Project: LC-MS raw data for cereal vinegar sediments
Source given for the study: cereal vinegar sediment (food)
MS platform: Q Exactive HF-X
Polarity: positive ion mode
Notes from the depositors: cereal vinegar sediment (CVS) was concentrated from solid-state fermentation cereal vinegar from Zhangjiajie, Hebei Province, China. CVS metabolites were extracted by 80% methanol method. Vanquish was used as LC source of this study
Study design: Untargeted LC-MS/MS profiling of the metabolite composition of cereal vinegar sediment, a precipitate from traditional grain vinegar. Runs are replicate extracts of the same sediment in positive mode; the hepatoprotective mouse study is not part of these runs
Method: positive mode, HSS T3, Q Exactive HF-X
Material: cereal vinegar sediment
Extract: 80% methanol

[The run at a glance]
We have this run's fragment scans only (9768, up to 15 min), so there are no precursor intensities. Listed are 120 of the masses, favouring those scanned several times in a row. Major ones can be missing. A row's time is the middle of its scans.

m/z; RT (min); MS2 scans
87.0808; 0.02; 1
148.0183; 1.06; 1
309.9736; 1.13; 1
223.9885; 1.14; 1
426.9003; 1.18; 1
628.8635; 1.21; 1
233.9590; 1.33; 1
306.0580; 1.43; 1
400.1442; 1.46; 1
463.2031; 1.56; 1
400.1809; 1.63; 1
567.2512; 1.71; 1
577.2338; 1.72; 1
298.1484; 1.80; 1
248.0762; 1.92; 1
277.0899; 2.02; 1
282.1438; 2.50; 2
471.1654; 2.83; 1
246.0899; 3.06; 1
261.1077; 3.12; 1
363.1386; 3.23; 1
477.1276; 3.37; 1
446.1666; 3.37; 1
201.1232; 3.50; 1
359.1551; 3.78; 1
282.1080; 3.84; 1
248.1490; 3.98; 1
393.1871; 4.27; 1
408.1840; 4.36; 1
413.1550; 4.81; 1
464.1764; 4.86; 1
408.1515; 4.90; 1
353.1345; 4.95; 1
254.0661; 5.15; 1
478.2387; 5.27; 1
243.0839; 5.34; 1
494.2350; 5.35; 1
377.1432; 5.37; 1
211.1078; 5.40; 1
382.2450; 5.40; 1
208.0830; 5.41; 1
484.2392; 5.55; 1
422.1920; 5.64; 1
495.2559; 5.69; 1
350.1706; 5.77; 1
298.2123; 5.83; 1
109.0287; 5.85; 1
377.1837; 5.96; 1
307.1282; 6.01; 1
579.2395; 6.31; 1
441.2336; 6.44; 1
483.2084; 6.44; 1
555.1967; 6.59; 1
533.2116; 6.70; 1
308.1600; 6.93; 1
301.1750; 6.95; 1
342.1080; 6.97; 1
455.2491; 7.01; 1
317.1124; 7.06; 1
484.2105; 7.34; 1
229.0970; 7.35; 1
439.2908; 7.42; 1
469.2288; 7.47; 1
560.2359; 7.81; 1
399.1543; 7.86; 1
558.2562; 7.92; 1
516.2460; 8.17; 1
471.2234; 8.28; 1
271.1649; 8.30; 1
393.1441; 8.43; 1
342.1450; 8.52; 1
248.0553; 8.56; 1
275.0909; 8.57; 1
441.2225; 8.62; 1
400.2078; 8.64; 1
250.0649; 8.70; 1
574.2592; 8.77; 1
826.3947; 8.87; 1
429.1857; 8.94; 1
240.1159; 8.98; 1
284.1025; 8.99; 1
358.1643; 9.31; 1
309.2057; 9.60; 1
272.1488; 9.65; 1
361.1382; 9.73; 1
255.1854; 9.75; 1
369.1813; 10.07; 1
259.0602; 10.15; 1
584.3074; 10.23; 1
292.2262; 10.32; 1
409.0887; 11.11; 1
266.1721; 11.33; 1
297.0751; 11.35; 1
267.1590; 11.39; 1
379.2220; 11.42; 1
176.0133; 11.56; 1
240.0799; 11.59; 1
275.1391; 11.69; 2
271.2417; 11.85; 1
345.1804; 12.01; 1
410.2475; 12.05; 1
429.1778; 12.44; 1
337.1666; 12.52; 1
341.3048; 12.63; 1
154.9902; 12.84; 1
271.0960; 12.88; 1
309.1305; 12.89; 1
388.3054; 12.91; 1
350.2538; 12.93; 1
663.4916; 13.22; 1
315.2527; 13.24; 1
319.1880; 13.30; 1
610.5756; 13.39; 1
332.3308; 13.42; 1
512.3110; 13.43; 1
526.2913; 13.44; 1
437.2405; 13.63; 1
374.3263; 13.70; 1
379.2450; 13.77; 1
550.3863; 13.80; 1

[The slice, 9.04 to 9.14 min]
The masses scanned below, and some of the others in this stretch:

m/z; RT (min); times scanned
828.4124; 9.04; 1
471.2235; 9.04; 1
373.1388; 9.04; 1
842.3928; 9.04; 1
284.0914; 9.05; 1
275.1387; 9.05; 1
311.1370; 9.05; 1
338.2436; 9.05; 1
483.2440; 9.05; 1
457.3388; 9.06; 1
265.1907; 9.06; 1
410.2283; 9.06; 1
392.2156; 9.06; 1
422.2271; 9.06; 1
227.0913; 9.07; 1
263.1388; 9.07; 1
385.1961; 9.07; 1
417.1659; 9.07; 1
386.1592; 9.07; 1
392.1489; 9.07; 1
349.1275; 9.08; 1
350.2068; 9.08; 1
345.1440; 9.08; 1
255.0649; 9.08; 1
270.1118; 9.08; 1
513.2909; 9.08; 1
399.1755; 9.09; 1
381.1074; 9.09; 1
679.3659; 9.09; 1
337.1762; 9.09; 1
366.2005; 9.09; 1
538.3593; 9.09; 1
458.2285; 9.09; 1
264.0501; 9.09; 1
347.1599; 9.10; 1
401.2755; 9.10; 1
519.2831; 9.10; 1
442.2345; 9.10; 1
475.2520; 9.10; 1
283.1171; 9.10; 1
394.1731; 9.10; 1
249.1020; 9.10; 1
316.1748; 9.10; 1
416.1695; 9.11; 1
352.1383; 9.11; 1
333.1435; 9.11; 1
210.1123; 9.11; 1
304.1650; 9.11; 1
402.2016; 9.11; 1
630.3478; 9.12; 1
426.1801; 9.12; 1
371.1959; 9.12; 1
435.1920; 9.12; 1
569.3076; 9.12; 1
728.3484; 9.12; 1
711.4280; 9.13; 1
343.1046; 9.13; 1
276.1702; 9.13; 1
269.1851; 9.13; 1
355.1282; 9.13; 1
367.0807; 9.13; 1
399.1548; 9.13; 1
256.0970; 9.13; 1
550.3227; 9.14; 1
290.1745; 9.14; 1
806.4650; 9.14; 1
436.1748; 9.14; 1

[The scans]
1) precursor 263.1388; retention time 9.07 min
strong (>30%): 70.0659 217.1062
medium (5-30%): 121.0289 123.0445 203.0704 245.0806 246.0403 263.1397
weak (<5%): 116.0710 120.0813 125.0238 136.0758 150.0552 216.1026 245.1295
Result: C14H19N2O3+; most likely C14H18N2O3 as [M+H]+. No structure assigned. Likely class: Carboxylic acids and derivatives.
Peaks: 70.0659 C4H8N+; 120.0813 C8H10N+; 121.0289 C7H5O2+; 123.0445 C7H7O2+; 203.0704 C12H11O3+ (loss of C2H8N2); 263.1397 C14H19N2O3+ precursor
Possible structures for C14H18N2O3 [M+H]+ (probability): 22% Prolylyphenylalanine, O=C(O)C(Cc1ccccc1)NC(=O)C1CCCN1; 78% none of these

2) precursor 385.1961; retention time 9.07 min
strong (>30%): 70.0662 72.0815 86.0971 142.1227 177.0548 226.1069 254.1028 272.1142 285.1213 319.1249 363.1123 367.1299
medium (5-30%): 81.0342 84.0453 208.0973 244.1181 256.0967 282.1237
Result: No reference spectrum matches. Ranked ion formulas (unconfirmed): C18H29N2O7+ 0.10. Low-mass fragments fit 142.1227 C8H16NO+, 86.0971 C5H12N+, 81.0342 C5H5O+, 72.0815 C4H10N+.

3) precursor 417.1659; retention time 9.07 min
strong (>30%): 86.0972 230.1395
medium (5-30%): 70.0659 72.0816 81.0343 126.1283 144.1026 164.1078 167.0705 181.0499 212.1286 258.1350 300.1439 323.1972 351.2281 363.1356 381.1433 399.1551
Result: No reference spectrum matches. Ranked ion formulas (unconfirmed): C21H25N2O7+ 0.78. Top candidate: [M+H]+ of C21H24N2O7. Under C21H25N2O7+: fragments: 363.1356 C21H19N2O4+, 258.1350 C12H20NO5+, 230.1395 C11H20NO4+, 212.1286 C11H18NO3+, 181.0499 C9H9O4+, 167.0705 C9H11O3+, 164.1078 C10H14NO+, 144.1026 C7H14NO2+, 126.1283 C8H16N+, 86.0972 C5H12N+, 81.0343 C5H5O+, 72.0816 C4H10N+, 70.0659 C4H8N+.

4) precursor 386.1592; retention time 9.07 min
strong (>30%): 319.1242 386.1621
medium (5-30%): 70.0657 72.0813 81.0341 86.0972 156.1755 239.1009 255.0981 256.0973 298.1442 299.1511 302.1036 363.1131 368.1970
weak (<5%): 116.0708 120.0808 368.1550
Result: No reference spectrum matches. No formula scored well. Low-mass fragments fit 156.1755 C10H22N+, 120.0808 C8H10N+, 116.0708 C5H10NO2+, 86.0972 C5H12N+, 81.0341 C5H5O+, 72.0813 C4H10N+, 70.0657 C4H8N+.

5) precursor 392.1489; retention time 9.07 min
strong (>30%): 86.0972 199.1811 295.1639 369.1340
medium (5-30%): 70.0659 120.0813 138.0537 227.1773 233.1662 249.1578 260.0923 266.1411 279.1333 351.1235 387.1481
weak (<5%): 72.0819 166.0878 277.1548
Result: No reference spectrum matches. No formula scored well. Low-mass fragments fit 120.0813 C8H10N+, 86.0972 C5H12N+, 70.0659 C4H8N+.

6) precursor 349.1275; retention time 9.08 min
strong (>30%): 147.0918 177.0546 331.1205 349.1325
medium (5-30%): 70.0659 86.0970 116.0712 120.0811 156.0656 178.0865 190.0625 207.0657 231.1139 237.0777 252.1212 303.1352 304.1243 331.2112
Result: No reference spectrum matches. No formula scored well. Low-mass fragments fit 147.0918 C9H11N2+, 120.0811 C8H10N+, 116.0712 C5H10NO2+, 86.0970 C5H12N+, 70.0659 C4H8N+.

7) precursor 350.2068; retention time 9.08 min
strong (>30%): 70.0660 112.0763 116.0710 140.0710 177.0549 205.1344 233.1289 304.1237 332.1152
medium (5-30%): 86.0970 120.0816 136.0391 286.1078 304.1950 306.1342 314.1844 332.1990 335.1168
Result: Best ion formula, uncertain: C18H28N3O4+. This ion alone may not settle the call.
Peaks: 70.0660 C4H8N+; 86.0970 C5H12N+; 112.0763 C6H10NO+; 116.0710 C5H10NO2+; 120.0816 C8H10N+; 136.0391 C7H6NO2+; 140.0710 C7H10NO2+; 177.0549 C10H9O3+; 205.1344 C12H17N2O+; 233.1289 C13H17N2O2+; 332.1990 C18H26N3O3+ (loss of H2O)

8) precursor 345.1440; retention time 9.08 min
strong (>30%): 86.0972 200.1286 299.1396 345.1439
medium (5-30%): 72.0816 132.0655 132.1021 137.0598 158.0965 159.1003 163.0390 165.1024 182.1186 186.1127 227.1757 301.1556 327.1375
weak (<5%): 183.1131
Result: Best ion formula, uncertain: C18H21N2O5+.
Peaks: 72.0816 C4H10N+; 86.0972 C5H12N+; 132.0655 C5H10NO3+; 132.1021 C6H14NO2+; 137.0598 C8H9O2+; 158.0965 C11H12N+; 163.0390 C9H7O3+; 165.1024 C9H13N2O+; 182.1186 C10H16NO2+; 183.1131 C9H15N2O2+; 186.1127 C9H16NO3+; 299.1396 C17H19N2O3+ (loss of CH2O2); 301.1556 C17H21N2O3+ (loss of CO2); 345.1439 C18H21N2O5+ precursor

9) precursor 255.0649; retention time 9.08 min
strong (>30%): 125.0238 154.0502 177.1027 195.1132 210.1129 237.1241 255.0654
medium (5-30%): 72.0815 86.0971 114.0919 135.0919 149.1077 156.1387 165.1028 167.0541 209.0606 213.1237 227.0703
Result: Reads as calcium adduct ion (CaC6H18N3O3Cl+).

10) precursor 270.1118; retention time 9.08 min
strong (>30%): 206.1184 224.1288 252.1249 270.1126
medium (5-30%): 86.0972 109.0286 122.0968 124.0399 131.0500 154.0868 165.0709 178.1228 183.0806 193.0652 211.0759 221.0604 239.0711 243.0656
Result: Reads as calcium adduct ion (CaC10H20N3O3+).

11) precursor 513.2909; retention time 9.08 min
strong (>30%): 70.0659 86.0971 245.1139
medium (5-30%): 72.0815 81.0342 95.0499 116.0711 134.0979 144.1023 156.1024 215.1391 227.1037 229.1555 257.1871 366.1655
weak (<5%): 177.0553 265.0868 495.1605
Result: C24H41N4O8+; most likely C24H40N4O8 as [M+H]+. No structure assigned. Likely class: Carboxylic acids and derivatives.
Peaks: 70.0659 C4H8N+; 72.0815 C4H10N+; 81.0342 C5H5O+; 86.0971 C5H12N+; 95.0499 C6H7O+; 116.0711 C5H10NO2+; 134.0979 C9H12N+; 144.1023 C7H14NO2+; 156.1024 C8H14NO2+; 177.0553 C10H9O3+; 215.1391 C10H19N2O3+; 227.1037 C10H15N2O4+; 229.1555 C11H21N2O3+; 245.1139 C10H17N2O5+; 257.1871 C13H25N2O3+; 265.0868 C17H13O3+

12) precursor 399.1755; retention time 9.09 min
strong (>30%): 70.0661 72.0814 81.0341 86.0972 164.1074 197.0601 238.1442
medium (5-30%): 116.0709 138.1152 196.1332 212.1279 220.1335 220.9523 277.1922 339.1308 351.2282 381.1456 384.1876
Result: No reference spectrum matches. No formula scored well. Low-mass fragments fit 164.1074 C10H14NO+, 116.0709 C5H10NO2+, 86.0972 C5H12N+, 81.0341 C5H5O+, 72.0814 C4H10N+.

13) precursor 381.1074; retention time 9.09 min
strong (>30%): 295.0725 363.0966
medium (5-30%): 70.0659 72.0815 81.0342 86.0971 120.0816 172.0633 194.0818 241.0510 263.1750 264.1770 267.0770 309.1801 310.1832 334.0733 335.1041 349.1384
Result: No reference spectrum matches. No formula scored well. Precursor loses CH2O2 to 335.1041. Low-mass fragments fit 120.0816 C8H10N+, 86.0971 C5H12N+, 81.0342 C5H5O+, 72.0815 C4H10N+, 70.0659 C4H8N+.

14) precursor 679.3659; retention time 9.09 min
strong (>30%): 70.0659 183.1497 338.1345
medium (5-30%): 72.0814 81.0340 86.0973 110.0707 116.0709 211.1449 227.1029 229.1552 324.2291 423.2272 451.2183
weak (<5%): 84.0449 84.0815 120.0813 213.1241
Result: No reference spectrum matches. No formula scored well. Low-mass fragments fit 116.0709 C5H10NO2+, 86.0973 C5H12N+, 81.0340 C5H5O+, 72.0814 C4H10N+, 70.0659 C4H8N+.

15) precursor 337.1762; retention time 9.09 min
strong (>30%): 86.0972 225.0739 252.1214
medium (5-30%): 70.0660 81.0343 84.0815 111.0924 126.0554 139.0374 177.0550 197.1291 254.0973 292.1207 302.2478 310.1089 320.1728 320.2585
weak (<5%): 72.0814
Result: Best ion formula, uncertain: C17H25N2O5+. This scan alone may not settle the call.
Peaks: 70.0660 C4H8N+; 72.0814 C4H10N+; 81.0343 C5H5O+; 84.0815 C5H10N+; 86.0972 C5H12N+; 111.0924 C6H11N2+; 126.0554 C6H8NO2+; 177.0550 C10H9O3+; 197.1291 C10H17N2O2+

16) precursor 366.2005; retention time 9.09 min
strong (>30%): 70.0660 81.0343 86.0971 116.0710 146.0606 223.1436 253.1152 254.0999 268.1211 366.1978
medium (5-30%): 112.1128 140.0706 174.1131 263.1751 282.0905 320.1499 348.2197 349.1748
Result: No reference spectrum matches. No formula scored well. Precursor loses NH3 to 349.1748. Low-mass fragments fit 174.1131 C8H16NO3+, 116.0710 C5H10NO2+, 112.1128 C7H14N+, 86.0971 C5H12N+, 81.0343 C5H5O+.

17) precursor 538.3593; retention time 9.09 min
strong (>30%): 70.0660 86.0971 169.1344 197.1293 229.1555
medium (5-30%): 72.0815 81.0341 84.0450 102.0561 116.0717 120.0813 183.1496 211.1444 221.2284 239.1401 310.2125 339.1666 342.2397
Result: C27H48N5O6+; most likely C27H47N5O6 as [M+H]+. No structure assigned.
Peaks: 70.0660 C4H8N+; 72.0815 C4H10N+; 81.0341 C5H5O+; 84.0450 C4H6NO+; 86.0971 C5H12N+; 102.0561 C4H8NO2+; 116.0717 C5H10NO2+; 120.0813 C8H10N+; 169.1344 C9H17N2O+; 183.1496 C10H19N2O+; 197.1293 C10H17N2O2+; 211.1444 C11H19N2O2+; 229.1555 C11H21N2O3+; 239.1401 C12H19N2O3+; 339.1666 C15H23N4O5+; 342.2397 C17H32N3O4+
Possible structures for C27H47N5O6 [M+H]+ (probability): 7% CCC(C)C(NC(=O)C1CCCN1C(=O)C(CC(C)C)NC(=O)C(NC(=O)C1CCCN1)C(C)C)C(=O)O (in silico); 3% CCC(C)C(N)C(=O)N1CCCC1C(=O)NC(C(=O)N1CCCC1C(=O)NC(CC(C)C)C(=O)O)C(C)C (in silico); 90% none of these

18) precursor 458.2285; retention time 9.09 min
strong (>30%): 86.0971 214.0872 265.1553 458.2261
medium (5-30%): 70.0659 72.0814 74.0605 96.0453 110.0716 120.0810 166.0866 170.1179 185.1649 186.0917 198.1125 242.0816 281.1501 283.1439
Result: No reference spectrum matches. Ranked ion formulas (unconfirmed): C24H32N3O6+ 0.70. Top candidate: [M+H]+ of C24H31N3O6. Under C24H32N3O6+: assigned product ions: 281.1501 C14H21N2O4+, 265.1553 C14H21N2O3+, 242.0816 C14H12NO3+, 214.0872 C13H12NO2+, 198.1125 C10H16NO3+, 186.0917 C12H12NO+, 185.1649 C10H21N2O+, 170.1179 C9H16NO2+, 166.0866 C9H12NO2+, 120.0810 C8H10N+, 110.0716 C5H8N3+, 96.0453 C5H6NO+, 86.0971 C5H12N+, 74.0605 C3H8NO+, 72.0814 C4H10N+, 70.0659 C4H8N+.

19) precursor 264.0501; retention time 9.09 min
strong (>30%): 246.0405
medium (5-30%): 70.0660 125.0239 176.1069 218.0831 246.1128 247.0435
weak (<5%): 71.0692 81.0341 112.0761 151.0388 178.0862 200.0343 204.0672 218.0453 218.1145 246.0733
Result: C12H10NO6+; most likely C12H9NO6 as [M+H]+. No structure assigned.
Peaks: 81.0341 C5H5O+; 125.0239 C6H5O3+; 246.0405 C12H8NO5+ (loss of H2O)

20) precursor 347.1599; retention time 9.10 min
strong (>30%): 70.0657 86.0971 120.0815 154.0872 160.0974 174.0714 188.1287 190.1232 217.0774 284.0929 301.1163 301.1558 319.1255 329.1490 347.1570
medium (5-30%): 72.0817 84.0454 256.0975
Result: C18H23N2O5+; most likely C18H22N2O5 as [M+H]+. No structure assigned.
Peaks: 70.0657 C4H8N+; 72.0817 C4H10N+; 84.0454 C4H6NO+; 86.0971 C5H12N+; 120.0815 C8H10N+; 154.0872 C8H12NO2+; 160.0974 C7H14NO3+; 188.1287 C9H18NO3+; 190.1232 C12H16NO+; 217.0774 C15H9N2+; 256.0975 C15H14NO3+ (loss of C3H9NO2); 284.0929 C16H14NO4+; 301.1558 C17H21N2O3+ (loss of CH2O2)

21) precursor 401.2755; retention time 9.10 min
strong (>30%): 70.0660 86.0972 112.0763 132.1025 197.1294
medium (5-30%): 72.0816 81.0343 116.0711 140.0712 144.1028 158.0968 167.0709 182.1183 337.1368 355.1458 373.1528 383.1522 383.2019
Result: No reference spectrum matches. No formula scored well. Low-mass fragments fit 158.0968 C11H12N+, 144.1028 C7H14NO2+, 140.0712 C7H10NO2+, 132.1025 C6H14NO2+, 116.0711 C5H10NO2+, 112.0763 C6H10NO+, 86.0972 C5H12N+, 81.0343 C5H5O+.

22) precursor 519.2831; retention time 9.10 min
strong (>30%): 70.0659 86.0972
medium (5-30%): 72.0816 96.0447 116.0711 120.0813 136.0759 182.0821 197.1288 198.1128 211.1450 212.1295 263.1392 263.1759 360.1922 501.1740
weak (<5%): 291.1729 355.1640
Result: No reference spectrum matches. No formula scored well. Low-mass fragments fit 136.0759 C8H10NO+, 120.0813 C8H10N+, 116.0711 C5H10NO2+, 96.0447 C5H6NO+, 86.0972 C5H12N+, 72.0816 C4H10N+, 70.0659 C4H8N+.

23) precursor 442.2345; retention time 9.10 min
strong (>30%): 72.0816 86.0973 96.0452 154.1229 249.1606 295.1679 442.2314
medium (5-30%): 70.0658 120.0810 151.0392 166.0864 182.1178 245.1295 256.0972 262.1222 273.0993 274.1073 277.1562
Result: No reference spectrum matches. No formula scored well. Low-mass fragments fit 154.1229 C9H16NO+, 151.0392 C8H7O3+, 120.0810 C8H10N+, 96.0452 C5H6NO+, 72.0816 C4H10N+, 70.0658 C4H8N+.

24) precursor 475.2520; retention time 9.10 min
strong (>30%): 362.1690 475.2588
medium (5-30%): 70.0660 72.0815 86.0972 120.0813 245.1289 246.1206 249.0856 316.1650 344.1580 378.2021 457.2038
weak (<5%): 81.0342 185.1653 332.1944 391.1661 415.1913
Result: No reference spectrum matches. No formula scored well. Low-mass fragments fit 120.0813 C8H10N+, 86.0972 C5H12N+, 81.0342 C5H5O+, 72.0815 C4H10N+.

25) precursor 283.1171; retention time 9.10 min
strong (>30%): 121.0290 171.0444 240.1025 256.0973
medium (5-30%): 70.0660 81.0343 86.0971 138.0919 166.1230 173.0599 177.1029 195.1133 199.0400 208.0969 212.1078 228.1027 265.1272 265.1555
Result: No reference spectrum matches. No formula scored well. Low-mass fragments fit 138.0919 C8H12NO+, 86.0971 C5H12N+, 81.0343 C5H5O+.

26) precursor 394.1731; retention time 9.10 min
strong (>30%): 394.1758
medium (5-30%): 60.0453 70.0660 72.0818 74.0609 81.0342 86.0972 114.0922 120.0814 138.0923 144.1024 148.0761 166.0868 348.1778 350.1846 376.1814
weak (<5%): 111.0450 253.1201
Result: Best ion formula, uncertain: C20H25N3NaO4+. This spectrum alone may not be enough to confirm it.
Peaks: 60.0453 C2H6NO+; 70.0660 C4H8N+; 72.0818 C4H10N+; 74.0609 C3H8NO+; 81.0342 C5H5O+; 86.0972 C5H12N+; 111.0450 C6H7O2+; 114.0922 C6H12NO+; 120.0814 C8H10N+; 138.0923 C8H12NO+; 144.1024 C7H14NO2+; 148.0761 C9H10NO+; 166.0868 C9H12NO2+; 350.1846 C19H25N3NaO2+ (loss of CO2); 394.1758 C20H25N3NaO4+ precursor

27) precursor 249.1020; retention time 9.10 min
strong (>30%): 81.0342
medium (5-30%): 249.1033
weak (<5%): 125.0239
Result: Best ion formula, uncertain: C16H13N2O+.
Peaks: 81.0342 C5H5O+; 249.1033 C16H13N2O+ precursor

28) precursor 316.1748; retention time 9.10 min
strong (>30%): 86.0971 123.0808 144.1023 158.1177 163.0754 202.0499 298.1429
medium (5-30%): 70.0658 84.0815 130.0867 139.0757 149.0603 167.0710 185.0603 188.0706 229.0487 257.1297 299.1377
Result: Best ion formula, uncertain: C15H26NO6+.
Peaks: 70.0658 C4H8N+; 84.0815 C5H10N+; 86.0971 C5H12N+; 123.0808 C8H11O+; 130.0867 C6H12NO2+; 139.0757 C8H11O2+; 144.1023 C7H14NO2+; 149.0603 C9H9O2+; 158.1177 C8H16NO2+; 163.0754 C10H11O2+; 167.0710 C9H11O3+; 185.0603 C12H9O2+; 298.1429 C15H22O6+•

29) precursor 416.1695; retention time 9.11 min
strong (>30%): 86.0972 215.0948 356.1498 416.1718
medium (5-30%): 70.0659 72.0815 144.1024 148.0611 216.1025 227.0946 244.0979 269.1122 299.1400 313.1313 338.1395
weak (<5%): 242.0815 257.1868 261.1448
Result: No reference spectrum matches. No formula scored well. Precursor loses C2H4O2 to 356.1498. Low-mass fragments fit 148.0611 C5H10NO4+, 144.1024 C7H14NO2+, 86.0972 C5H12N+, 72.0815 C4H10N+, 70.0659 C4H8N+.

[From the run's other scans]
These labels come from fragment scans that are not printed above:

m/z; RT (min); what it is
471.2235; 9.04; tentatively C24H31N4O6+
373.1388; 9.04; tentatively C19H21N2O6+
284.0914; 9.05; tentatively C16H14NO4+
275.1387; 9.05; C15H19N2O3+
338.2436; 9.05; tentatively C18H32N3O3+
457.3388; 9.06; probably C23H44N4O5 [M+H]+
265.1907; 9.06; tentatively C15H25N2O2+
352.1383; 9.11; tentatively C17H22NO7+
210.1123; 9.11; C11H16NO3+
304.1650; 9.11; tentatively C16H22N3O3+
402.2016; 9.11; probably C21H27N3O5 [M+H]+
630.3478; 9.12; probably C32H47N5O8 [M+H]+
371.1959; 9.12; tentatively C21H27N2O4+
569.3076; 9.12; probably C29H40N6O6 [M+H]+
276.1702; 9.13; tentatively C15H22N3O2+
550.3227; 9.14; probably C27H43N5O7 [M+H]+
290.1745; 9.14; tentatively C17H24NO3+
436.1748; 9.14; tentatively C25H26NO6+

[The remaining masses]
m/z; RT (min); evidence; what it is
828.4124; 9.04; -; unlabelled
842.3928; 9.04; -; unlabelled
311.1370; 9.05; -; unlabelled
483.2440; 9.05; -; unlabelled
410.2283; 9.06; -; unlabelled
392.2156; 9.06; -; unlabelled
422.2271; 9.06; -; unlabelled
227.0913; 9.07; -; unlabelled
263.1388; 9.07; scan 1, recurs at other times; probably C14H18N2O3 [M+H]+ (perhaps background, or a peak's tail)
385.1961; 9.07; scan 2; unlabelled
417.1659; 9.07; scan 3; unlabelled
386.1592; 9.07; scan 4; unlabelled
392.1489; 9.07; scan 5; unlabelled
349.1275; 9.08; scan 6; unlabelled
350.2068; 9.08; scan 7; tentatively C18H28N3O4+
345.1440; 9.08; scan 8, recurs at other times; tentatively C18H21N2O5+ (perhaps background, or a peak's tail)
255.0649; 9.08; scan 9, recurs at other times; probably a calcium adduct ion (perhaps background, or a peak's tail)
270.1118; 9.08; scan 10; probably a calcium adduct ion
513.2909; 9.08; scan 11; probably C24H40N4O8 [M+H]+
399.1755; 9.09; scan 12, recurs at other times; unlabelled (perhaps background, or a peak's tail)
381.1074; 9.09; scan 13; unlabelled
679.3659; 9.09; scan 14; unlabelled
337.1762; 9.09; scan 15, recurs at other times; tentatively C17H25N2O5+ (perhaps background, or a peak's tail)
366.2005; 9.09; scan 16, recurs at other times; unlabelled (perhaps background, or a peak's tail)
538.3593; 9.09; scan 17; probably C27H47N5O6 [M+H]+
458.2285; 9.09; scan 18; unlabelled
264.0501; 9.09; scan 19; probably C12H9NO6 [M+H]+
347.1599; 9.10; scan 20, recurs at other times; probably C18H22N2O5 [M+H]+ (perhaps background, or a peak's tail)
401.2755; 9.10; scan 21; unlabelled
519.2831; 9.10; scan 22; unlabelled
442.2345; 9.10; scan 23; unlabelled
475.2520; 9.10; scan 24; unlabelled
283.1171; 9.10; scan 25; unlabelled
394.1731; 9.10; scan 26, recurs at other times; tentatively C20H25N3NaO4+ (perhaps background, or a peak's tail)
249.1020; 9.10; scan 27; tentatively C16H13N2O+
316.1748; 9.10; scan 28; tentatively C15H26NO6+
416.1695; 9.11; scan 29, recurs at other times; unlabelled (perhaps background, or a peak's tail)
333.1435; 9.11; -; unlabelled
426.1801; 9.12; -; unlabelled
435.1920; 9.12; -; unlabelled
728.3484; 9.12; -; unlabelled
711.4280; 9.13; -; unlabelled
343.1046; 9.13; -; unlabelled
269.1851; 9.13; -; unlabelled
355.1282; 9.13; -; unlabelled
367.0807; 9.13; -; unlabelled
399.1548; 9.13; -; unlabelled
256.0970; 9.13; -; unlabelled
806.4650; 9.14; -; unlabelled